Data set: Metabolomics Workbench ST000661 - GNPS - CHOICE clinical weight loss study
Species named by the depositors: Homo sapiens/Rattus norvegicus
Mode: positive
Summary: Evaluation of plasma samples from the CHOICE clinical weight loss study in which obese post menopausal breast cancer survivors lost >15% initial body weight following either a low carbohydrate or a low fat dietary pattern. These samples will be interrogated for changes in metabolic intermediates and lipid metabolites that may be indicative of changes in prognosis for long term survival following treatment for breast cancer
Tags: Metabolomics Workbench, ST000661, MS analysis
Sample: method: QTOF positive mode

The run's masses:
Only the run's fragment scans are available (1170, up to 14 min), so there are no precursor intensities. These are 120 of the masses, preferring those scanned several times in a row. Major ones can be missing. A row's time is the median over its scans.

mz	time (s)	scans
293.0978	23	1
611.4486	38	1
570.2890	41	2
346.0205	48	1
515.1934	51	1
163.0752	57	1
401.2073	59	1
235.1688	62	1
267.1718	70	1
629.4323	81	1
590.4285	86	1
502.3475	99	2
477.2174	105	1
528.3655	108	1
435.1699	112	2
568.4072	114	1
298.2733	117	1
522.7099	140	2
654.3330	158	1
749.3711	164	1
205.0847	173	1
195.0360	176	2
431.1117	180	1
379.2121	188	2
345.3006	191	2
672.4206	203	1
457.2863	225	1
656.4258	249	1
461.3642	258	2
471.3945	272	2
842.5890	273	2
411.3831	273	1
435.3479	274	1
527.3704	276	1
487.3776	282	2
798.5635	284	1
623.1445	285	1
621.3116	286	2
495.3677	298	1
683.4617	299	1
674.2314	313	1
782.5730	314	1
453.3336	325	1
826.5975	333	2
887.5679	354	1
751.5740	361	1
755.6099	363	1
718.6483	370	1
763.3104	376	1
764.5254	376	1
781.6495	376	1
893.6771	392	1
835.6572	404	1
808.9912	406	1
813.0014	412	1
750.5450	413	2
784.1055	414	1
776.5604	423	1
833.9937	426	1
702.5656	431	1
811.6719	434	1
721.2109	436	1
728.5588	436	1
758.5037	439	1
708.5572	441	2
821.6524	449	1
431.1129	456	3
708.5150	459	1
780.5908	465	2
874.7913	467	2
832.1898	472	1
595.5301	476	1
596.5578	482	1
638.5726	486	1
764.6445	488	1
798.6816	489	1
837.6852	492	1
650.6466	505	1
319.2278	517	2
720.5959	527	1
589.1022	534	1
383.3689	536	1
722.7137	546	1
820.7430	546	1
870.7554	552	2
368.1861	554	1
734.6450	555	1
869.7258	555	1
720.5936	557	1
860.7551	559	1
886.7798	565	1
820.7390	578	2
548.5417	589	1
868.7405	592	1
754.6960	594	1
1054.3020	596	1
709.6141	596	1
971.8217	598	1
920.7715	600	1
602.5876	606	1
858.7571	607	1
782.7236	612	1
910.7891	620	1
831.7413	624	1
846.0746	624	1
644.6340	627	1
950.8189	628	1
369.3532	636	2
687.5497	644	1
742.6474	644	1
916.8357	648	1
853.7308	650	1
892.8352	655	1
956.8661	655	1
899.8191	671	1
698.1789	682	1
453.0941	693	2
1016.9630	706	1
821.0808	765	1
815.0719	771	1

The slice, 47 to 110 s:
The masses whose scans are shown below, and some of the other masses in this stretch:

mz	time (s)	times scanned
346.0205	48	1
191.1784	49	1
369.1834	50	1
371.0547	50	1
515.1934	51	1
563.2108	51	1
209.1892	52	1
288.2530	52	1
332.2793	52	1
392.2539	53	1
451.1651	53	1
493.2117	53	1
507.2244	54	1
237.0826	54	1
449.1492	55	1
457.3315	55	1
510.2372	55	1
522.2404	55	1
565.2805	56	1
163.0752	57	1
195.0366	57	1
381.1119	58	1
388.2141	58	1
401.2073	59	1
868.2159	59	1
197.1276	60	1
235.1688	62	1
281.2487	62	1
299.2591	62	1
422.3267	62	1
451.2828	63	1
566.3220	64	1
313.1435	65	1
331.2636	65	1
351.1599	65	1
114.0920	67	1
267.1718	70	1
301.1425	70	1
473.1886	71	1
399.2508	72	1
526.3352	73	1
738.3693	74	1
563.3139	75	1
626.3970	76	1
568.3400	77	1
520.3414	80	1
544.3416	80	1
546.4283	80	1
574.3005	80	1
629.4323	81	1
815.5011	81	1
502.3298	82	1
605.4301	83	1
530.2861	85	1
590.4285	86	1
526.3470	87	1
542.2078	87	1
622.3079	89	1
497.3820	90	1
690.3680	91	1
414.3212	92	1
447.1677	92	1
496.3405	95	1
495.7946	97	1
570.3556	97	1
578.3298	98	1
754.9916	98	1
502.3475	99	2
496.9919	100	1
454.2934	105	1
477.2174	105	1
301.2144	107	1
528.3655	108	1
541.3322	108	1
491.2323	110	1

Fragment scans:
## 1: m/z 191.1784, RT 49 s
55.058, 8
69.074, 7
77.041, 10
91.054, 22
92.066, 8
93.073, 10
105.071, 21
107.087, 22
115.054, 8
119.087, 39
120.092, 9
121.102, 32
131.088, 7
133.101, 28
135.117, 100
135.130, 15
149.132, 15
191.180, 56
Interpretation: Ion formula C14H23+; adduct and structure open. A better scan would help confirm this. Estimated probability 0.92.
Peaks: m/z 191.180 C14H23+ precursor | m/z 149.132 C11H17+ (loss of C3H6) | m/z 135.117 C10H15+ (loss of C4H8) | m/z 133.101 C10H13+ (loss of C4H10) | m/z 121.102 C9H13+ (loss of C5H10) | m/z 105.071 C8H9+ (loss of C6H14) | m/z 91.054 C7H7+ (loss of C7H16)

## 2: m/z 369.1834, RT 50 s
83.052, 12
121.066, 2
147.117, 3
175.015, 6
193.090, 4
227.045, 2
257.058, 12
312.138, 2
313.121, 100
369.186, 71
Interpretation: Losses from the precursor: C4H8 to 313.121. Candidate ion formulas, none certain: C21H25N2O4+ 0.24. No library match.

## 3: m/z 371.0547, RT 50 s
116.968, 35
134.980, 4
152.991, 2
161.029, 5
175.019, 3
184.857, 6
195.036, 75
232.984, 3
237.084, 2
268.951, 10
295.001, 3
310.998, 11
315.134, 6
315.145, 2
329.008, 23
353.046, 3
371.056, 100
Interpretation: Reads as metal adduct ion. Estimated probability 0.78.

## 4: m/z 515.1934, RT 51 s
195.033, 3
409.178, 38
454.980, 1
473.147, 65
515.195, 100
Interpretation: Likely formula C22H38O8P2 ([M+Na]+, ion C22H38NaO8P2+). Another ion of the same compound would help confirm this. Estimated probability 0.74.
Peaks: m/z 515.195 C22H38NaO8P2+ precursor | m/z 473.147 C19H32NaO8P2+ (loss of C3H6)

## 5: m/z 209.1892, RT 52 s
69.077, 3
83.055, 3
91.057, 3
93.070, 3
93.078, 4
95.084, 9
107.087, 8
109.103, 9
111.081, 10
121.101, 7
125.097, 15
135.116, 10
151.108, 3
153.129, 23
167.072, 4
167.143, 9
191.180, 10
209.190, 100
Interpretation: Tentative composition C14H25O+. Estimated probability 0.80.
Chance of each structure for C14H26O2 [M+H-H2O]+: 2,4,7,9-Tetramethyl-5-decyne-4,7-diol, CC(C)CC(C)(O)C#CC(C)(O)CC(C)C (0.15) | none of these (0.85)
Peaks: m/z 209.190 C14H25O+ precursor | m/z 191.180 C14H23+ (loss of H2O) | m/z 167.143 C11H19O+ (loss of C3H6) | m/z 153.129 C10H17O+ (loss of C4H8) | m/z 135.116 C10H15+ (loss of C4H10O) | m/z 125.097 C8H13O+ (loss of C6H12) | m/z 121.101 C9H13+ (loss of C5H12O) | m/z 111.081 C7H11O+ (loss of C7H14) | m/z 93.070 C7H9+ (loss of C7H16O)

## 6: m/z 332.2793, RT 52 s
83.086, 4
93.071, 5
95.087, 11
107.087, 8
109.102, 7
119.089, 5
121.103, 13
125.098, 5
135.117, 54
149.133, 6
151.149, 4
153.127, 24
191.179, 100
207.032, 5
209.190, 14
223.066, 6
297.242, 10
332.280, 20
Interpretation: Ion formula C18H38NO4+; adduct and structure open. A better scan would help confirm this. Some main peaks are unassigned, so the spectrum may be mixed.

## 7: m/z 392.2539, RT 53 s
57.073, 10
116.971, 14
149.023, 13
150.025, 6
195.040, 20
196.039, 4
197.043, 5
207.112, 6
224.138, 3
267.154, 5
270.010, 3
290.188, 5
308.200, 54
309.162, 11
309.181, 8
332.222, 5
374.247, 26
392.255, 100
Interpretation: Ion formula C21H34N3O4+; adduct and structure open. A better scan would help confirm this.

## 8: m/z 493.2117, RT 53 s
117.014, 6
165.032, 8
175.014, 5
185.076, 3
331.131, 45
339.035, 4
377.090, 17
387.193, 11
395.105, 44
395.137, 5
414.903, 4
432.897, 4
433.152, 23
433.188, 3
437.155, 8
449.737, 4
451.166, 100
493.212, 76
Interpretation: Appears at about the same time as scan 4, and the two masses fit one molecule, C22H38O8P2, as [M+Na]+ there and [M+H]+ here. The ion is then C22H39O8P2+.
Peaks: m/z 493.212 C22H39O8P2+ precursor | m/z 451.166 C19H33O8P2+ (loss of C3H6) | m/z 433.152 C19H31O7P2+ (loss of C3H8O) | m/z 395.137 C16H29O7P2+ (loss of C6H10O) | m/z 395.105 C15H25O8P2+ (loss of C7H14) | m/z 377.090 C15H23O7P2+ (loss of C7H16O) | m/z 165.032 C5H10O4P+

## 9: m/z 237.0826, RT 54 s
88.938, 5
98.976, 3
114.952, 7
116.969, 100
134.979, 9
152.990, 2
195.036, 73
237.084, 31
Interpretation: Reads as inorganic or metal-containing ion. Estimated probability 0.93.

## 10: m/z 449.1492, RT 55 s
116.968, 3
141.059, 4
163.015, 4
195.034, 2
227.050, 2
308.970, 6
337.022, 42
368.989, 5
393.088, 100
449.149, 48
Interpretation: Losses from the precursor: C4H8 to 393.088. Candidate ion formulas, none certain: C21H26N2O7P+ 0.14. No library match.

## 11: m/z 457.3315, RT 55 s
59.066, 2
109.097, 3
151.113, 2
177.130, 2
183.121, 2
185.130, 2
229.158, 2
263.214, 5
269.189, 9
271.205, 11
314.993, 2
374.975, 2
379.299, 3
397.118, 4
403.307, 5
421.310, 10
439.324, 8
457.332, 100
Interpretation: Tentative composition C29H45O4+. Estimated probability 0.89.
Peaks: m/z 457.332 C29H45O4+ precursor | m/z 439.324 C29H43O3+ (loss of H2O) | m/z 421.310 C29H41O2+ (loss of 2 H2O) | m/z 379.299 C27H39O+ (loss of C2H6O3) | m/z 271.205 C19H27O+ (loss of C10H18O3) | m/z 269.189 C19H25O+ (loss of C10H20O3) | m/z 229.158 C16H21O+ | m/z 151.113 C10H15O+

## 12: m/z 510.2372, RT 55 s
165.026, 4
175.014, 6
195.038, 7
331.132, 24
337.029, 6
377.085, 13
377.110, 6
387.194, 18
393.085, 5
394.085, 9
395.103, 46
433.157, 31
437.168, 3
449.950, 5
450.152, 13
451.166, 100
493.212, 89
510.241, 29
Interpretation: Comes out with scan 4, and together they fit one molecule, C22H38O8P2, as [M+Na]+ there and [M+NH4]+ here. That would make the ion C22H42NO8P2+.
Peaks: m/z 510.241 C22H42NO8P2+ precursor | m/z 493.212 C22H39O8P2+ (loss of NH3) | m/z 451.166 C19H33O8P2+ (loss of C3H9N) | m/z 433.157 C19H31O7P2+ | m/z 395.103 C15H25O8P2+ (loss of C7H17N)

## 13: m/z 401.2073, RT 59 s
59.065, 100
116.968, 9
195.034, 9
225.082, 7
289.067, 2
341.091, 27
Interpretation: Tentative composition C22H29N2O5+. Another ion of the same compound would help confirm this.

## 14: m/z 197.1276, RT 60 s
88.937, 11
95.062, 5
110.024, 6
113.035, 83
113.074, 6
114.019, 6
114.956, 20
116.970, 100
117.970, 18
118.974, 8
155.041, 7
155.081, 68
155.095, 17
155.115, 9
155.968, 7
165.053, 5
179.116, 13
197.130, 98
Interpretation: Losses from the precursor: H2O to 179.116, C3H6 to 155.081. Fragments with one fitting formula: 110.024 C5H4NO2+. Formula: undetermined. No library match.

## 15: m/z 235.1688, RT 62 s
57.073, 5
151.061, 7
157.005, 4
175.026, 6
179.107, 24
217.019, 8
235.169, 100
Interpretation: [M+H]+ of C15H22O2; best candidate, uncertain: 3,5-Ditert-butyl-4-hydroxybenzaldehyde, CC(C)(C)c1cc(C=O)cc(C(C)(C)C)c1O.

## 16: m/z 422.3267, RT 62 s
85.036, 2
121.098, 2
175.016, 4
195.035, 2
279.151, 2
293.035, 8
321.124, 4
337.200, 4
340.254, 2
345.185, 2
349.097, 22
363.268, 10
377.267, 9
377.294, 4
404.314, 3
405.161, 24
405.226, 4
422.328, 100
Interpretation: Losses from the precursor: H2O to 404.314, C2H7N to 377.267. Formula: undetermined. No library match.

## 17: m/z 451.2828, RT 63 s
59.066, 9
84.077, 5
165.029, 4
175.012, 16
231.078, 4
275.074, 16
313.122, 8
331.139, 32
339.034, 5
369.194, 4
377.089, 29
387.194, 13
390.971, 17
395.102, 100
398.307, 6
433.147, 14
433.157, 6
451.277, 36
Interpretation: Tentative composition C22H44O7P+. Another ion of the same compound would help confirm this. Some main peaks are unassigned, so the spectrum may be mixed.

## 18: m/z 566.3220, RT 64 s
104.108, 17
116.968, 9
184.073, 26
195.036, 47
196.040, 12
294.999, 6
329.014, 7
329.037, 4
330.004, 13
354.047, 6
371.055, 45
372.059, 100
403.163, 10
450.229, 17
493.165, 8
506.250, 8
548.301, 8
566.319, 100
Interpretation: Tentative composition C28H50NNaO7P+. A better scan would help confirm this.

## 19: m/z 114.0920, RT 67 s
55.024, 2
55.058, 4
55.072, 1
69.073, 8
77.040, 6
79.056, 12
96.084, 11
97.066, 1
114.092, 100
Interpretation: Ion formula C6H12NO+; adduct and structure open. A better scan would help confirm this.

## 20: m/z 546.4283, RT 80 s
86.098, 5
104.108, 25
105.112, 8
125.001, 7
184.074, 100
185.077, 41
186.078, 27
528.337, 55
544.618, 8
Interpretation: Tentative composition C30H61NO5P+. Estimated probability 0.50.
Peaks: m/z 184.074 C5H15NO4P+ | m/z 125.001 C2H6O4P+ | m/z 104.108 C5H14NO+ | m/z 86.098 C5H12N+

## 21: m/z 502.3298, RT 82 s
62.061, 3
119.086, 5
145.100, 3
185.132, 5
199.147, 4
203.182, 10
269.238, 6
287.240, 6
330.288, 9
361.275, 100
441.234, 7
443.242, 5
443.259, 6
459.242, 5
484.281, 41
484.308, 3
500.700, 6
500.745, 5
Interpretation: Tentatively the lipid LPC 18:2 (C26H50NO7P, [M+H-H2O]+). Another ion of the same compound would help confirm this. Estimated probability 0.54.
Peaks: m/z 443.259 C23H40O6P+ (loss of C3H9N) | m/z 361.275 C23H37O3+ | m/z 287.240 C20H31O+ | m/z 185.132 C14H17+ | m/z 119.086 C9H11+

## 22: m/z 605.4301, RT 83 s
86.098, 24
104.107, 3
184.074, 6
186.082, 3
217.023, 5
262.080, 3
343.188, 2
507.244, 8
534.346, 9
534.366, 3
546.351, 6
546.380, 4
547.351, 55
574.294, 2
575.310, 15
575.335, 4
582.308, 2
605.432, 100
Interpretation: Fragments with one fitting formula: 104.107 C5H14NO+, 86.098 C5H12N+. Formula: undetermined. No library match.

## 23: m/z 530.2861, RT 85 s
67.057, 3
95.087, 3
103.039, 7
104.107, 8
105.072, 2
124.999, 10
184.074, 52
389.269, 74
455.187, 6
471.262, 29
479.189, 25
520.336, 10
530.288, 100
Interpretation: Ion formula C26H45NO8P+; adduct and structure open. Estimated probability 0.92. Class: Glycerophospholipids. A better scan would help confirm this.
Peaks: m/z 530.288 C26H45NO8P+ precursor | m/z 389.269 C24H37O4+ (loss of C2H8NO4P) | m/z 184.074 C5H15NO4P+ | m/z 124.999 C2H6O4P+ | m/z 104.107 C5H14NO+ | m/z 103.039 C4H7O3+ | m/z 95.087 C7H11+

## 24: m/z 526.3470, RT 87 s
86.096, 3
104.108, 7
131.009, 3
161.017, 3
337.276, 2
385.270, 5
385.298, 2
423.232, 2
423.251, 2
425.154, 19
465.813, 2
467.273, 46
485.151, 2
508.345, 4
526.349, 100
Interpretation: Losses from the precursor: C3H9N to 467.273. Fragments with one fitting formula: 104.108 C5H14NO+, 86.096 C5H12N+. Often a marker: 104.108 (choline); isomers are possible. Formula: undetermined. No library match.

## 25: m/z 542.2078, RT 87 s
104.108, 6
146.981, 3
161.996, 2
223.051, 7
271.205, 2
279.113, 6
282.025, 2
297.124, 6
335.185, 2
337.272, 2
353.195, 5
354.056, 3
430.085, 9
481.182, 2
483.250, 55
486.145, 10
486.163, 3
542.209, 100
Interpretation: Losses from the precursor: C4H8 to 486.145. Fragments with one fitting formula: 104.108 C5H14NO+. Formula: undetermined. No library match.

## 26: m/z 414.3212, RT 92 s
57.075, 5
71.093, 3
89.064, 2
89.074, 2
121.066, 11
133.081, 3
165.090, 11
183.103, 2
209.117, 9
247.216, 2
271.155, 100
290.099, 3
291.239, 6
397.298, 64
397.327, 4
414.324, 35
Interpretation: [M+NH4]+ of C23H40O5; a weak lead is CCCCCCC(C)(C)c1ccc(OCCOCCOCCOCCO)cc1 or something close to it. Estimated probability 0.51.
Chance of each structure for C23H40O5 [M+NH4]+: CCCCCCC(C)(C)c1ccc(OCCOCCOCCOCCO)cc1 (0.41) | nonoxynol 4, CCCCCCCCCc1ccc(OCCOCCOCCOCCO)cc1 (0.10) | none of these (0.49)
Peaks: m/z 414.324 C23H44NO5+ precursor | m/z 397.298 C23H41O5+ (loss of NH3) | m/z 271.155 C14H23O5+ (loss of C9H21N) | m/z 209.117 C12H17O3+ | m/z 165.090 C10H13O2+ | m/z 121.066 C8H9O+

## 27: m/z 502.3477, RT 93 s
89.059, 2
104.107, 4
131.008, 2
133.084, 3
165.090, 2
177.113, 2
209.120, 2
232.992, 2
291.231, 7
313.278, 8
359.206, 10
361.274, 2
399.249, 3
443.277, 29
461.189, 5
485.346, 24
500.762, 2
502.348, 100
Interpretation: Losses from the precursor: C3H9N to 443.277. Fragments with one fitting formula: 104.107 C5H14NO+, 89.059 C4H9O2+. Formula: undetermined. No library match.

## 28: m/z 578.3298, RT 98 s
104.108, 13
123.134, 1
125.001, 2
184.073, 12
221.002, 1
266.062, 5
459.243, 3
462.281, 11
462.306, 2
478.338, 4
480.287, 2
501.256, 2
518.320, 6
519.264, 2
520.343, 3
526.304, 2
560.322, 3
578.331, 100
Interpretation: Losses from the precursor: H2O to 560.322. Fragments with one fitting formula: 104.108 C5H14NO+. Often a marker: 104.108 (choline); isomers are possible. Formula: undetermined. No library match.

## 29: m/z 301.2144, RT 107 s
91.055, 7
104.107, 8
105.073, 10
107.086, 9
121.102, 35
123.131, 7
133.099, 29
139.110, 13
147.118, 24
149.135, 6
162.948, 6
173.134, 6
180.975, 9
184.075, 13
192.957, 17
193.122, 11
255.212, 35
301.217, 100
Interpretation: Fragments with one fitting formula: 147.118 C11H15+, 121.102 C9H13+, 107.086 C8H11+, 104.107 C5H14NO+, 91.055 C7H7+. Often a marker: 104.107 (choline), 91.055 (benzyl or tropylium); isomers are possible. Formula: undetermined. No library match.

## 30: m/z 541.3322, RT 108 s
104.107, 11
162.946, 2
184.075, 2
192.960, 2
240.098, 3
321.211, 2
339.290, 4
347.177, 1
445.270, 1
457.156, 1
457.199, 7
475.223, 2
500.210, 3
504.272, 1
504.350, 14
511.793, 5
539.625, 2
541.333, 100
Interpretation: Fragments with one fitting formula: 104.107 C5H14NO+. Often a marker: 104.107 (choline); isomers are possible. Formula: undetermined. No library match.

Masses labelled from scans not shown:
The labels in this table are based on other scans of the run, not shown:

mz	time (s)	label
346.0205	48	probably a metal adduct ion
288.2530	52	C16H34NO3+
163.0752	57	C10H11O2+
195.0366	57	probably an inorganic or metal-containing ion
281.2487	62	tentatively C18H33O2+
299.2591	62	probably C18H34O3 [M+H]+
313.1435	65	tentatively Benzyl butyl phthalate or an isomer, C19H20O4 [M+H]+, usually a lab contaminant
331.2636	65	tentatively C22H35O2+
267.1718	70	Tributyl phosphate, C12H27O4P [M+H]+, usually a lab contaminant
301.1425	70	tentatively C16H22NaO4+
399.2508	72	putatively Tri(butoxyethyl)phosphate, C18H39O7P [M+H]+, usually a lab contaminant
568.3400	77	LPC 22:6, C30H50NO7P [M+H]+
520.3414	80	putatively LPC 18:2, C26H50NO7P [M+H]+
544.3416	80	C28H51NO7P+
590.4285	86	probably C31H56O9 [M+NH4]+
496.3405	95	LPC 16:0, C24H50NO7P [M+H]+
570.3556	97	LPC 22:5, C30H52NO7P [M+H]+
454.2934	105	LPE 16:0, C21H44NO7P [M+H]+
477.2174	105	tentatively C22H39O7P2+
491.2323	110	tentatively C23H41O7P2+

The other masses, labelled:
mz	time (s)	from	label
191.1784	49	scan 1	probably C14H23+
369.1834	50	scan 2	not assigned
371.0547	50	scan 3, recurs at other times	probably a metal adduct ion (perhaps background, or a peak's tail)
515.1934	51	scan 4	probably C22H38O8P2 [M+Na]+
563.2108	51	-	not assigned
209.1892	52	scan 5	tentatively C14H25O+
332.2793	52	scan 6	probably C18H38NO4+ (the spectrum may be mixed)
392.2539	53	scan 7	probably C21H34N3O4+
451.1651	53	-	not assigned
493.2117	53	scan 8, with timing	probably [M+H]+ of the molecule that gives 515.1934 (C22H38O8P2)
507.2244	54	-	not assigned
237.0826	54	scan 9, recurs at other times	probably an inorganic or metal-containing ion (perhaps background, or a peak's tail)
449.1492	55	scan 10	not assigned
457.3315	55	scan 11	tentatively C29H45O4+
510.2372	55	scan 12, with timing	probably [M+NH4]+ of the molecule that gives 515.1934 (C22H38O8P2)
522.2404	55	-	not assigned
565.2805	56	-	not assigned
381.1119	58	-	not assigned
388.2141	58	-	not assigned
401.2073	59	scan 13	tentatively C22H29N2O5+
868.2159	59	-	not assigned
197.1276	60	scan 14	not assigned
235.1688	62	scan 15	tentatively 3,5-Ditert-butyl-4-hydroxybenzaldehyde, C15H22O2 [M+H]+, usually a lab contaminant
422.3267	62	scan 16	not assigned
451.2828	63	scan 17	tentatively C22H44O7P+ (the spectrum may be mixed)
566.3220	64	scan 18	tentatively C28H50NNaO7P+
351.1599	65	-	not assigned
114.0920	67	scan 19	probably C6H12NO+
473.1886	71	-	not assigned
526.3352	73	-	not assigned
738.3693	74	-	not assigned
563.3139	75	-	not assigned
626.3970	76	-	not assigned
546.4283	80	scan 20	tentatively C30H61NO5P+
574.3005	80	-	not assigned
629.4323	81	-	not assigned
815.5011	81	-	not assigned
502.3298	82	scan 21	tentatively LPC 18:2, C26H50NO7P [M+H-H2O]+
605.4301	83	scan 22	not assigned
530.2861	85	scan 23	probably C26H45NO8P+
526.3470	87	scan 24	not assigned
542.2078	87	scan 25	not assigned
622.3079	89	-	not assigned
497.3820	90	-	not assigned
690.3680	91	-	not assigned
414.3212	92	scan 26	tentatively CCCCCCC(C)(C)c1ccc(OCCOCCOCCOCCO)cc1 or an isomer, C23H40O5 [M+NH4]+, usually a lab contaminant
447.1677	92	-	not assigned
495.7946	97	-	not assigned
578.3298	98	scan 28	not assigned
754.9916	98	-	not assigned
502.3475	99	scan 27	not assigned
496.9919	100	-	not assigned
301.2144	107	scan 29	not assigned
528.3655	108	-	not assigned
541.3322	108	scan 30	not assigned

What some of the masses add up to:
- At 51 s, 3 masses probably come from one molecule, C22H38O8P2: 515.1934 [M+Na]+, 493.2117 [M+H]+ and 510.2372 [M+NH4]+.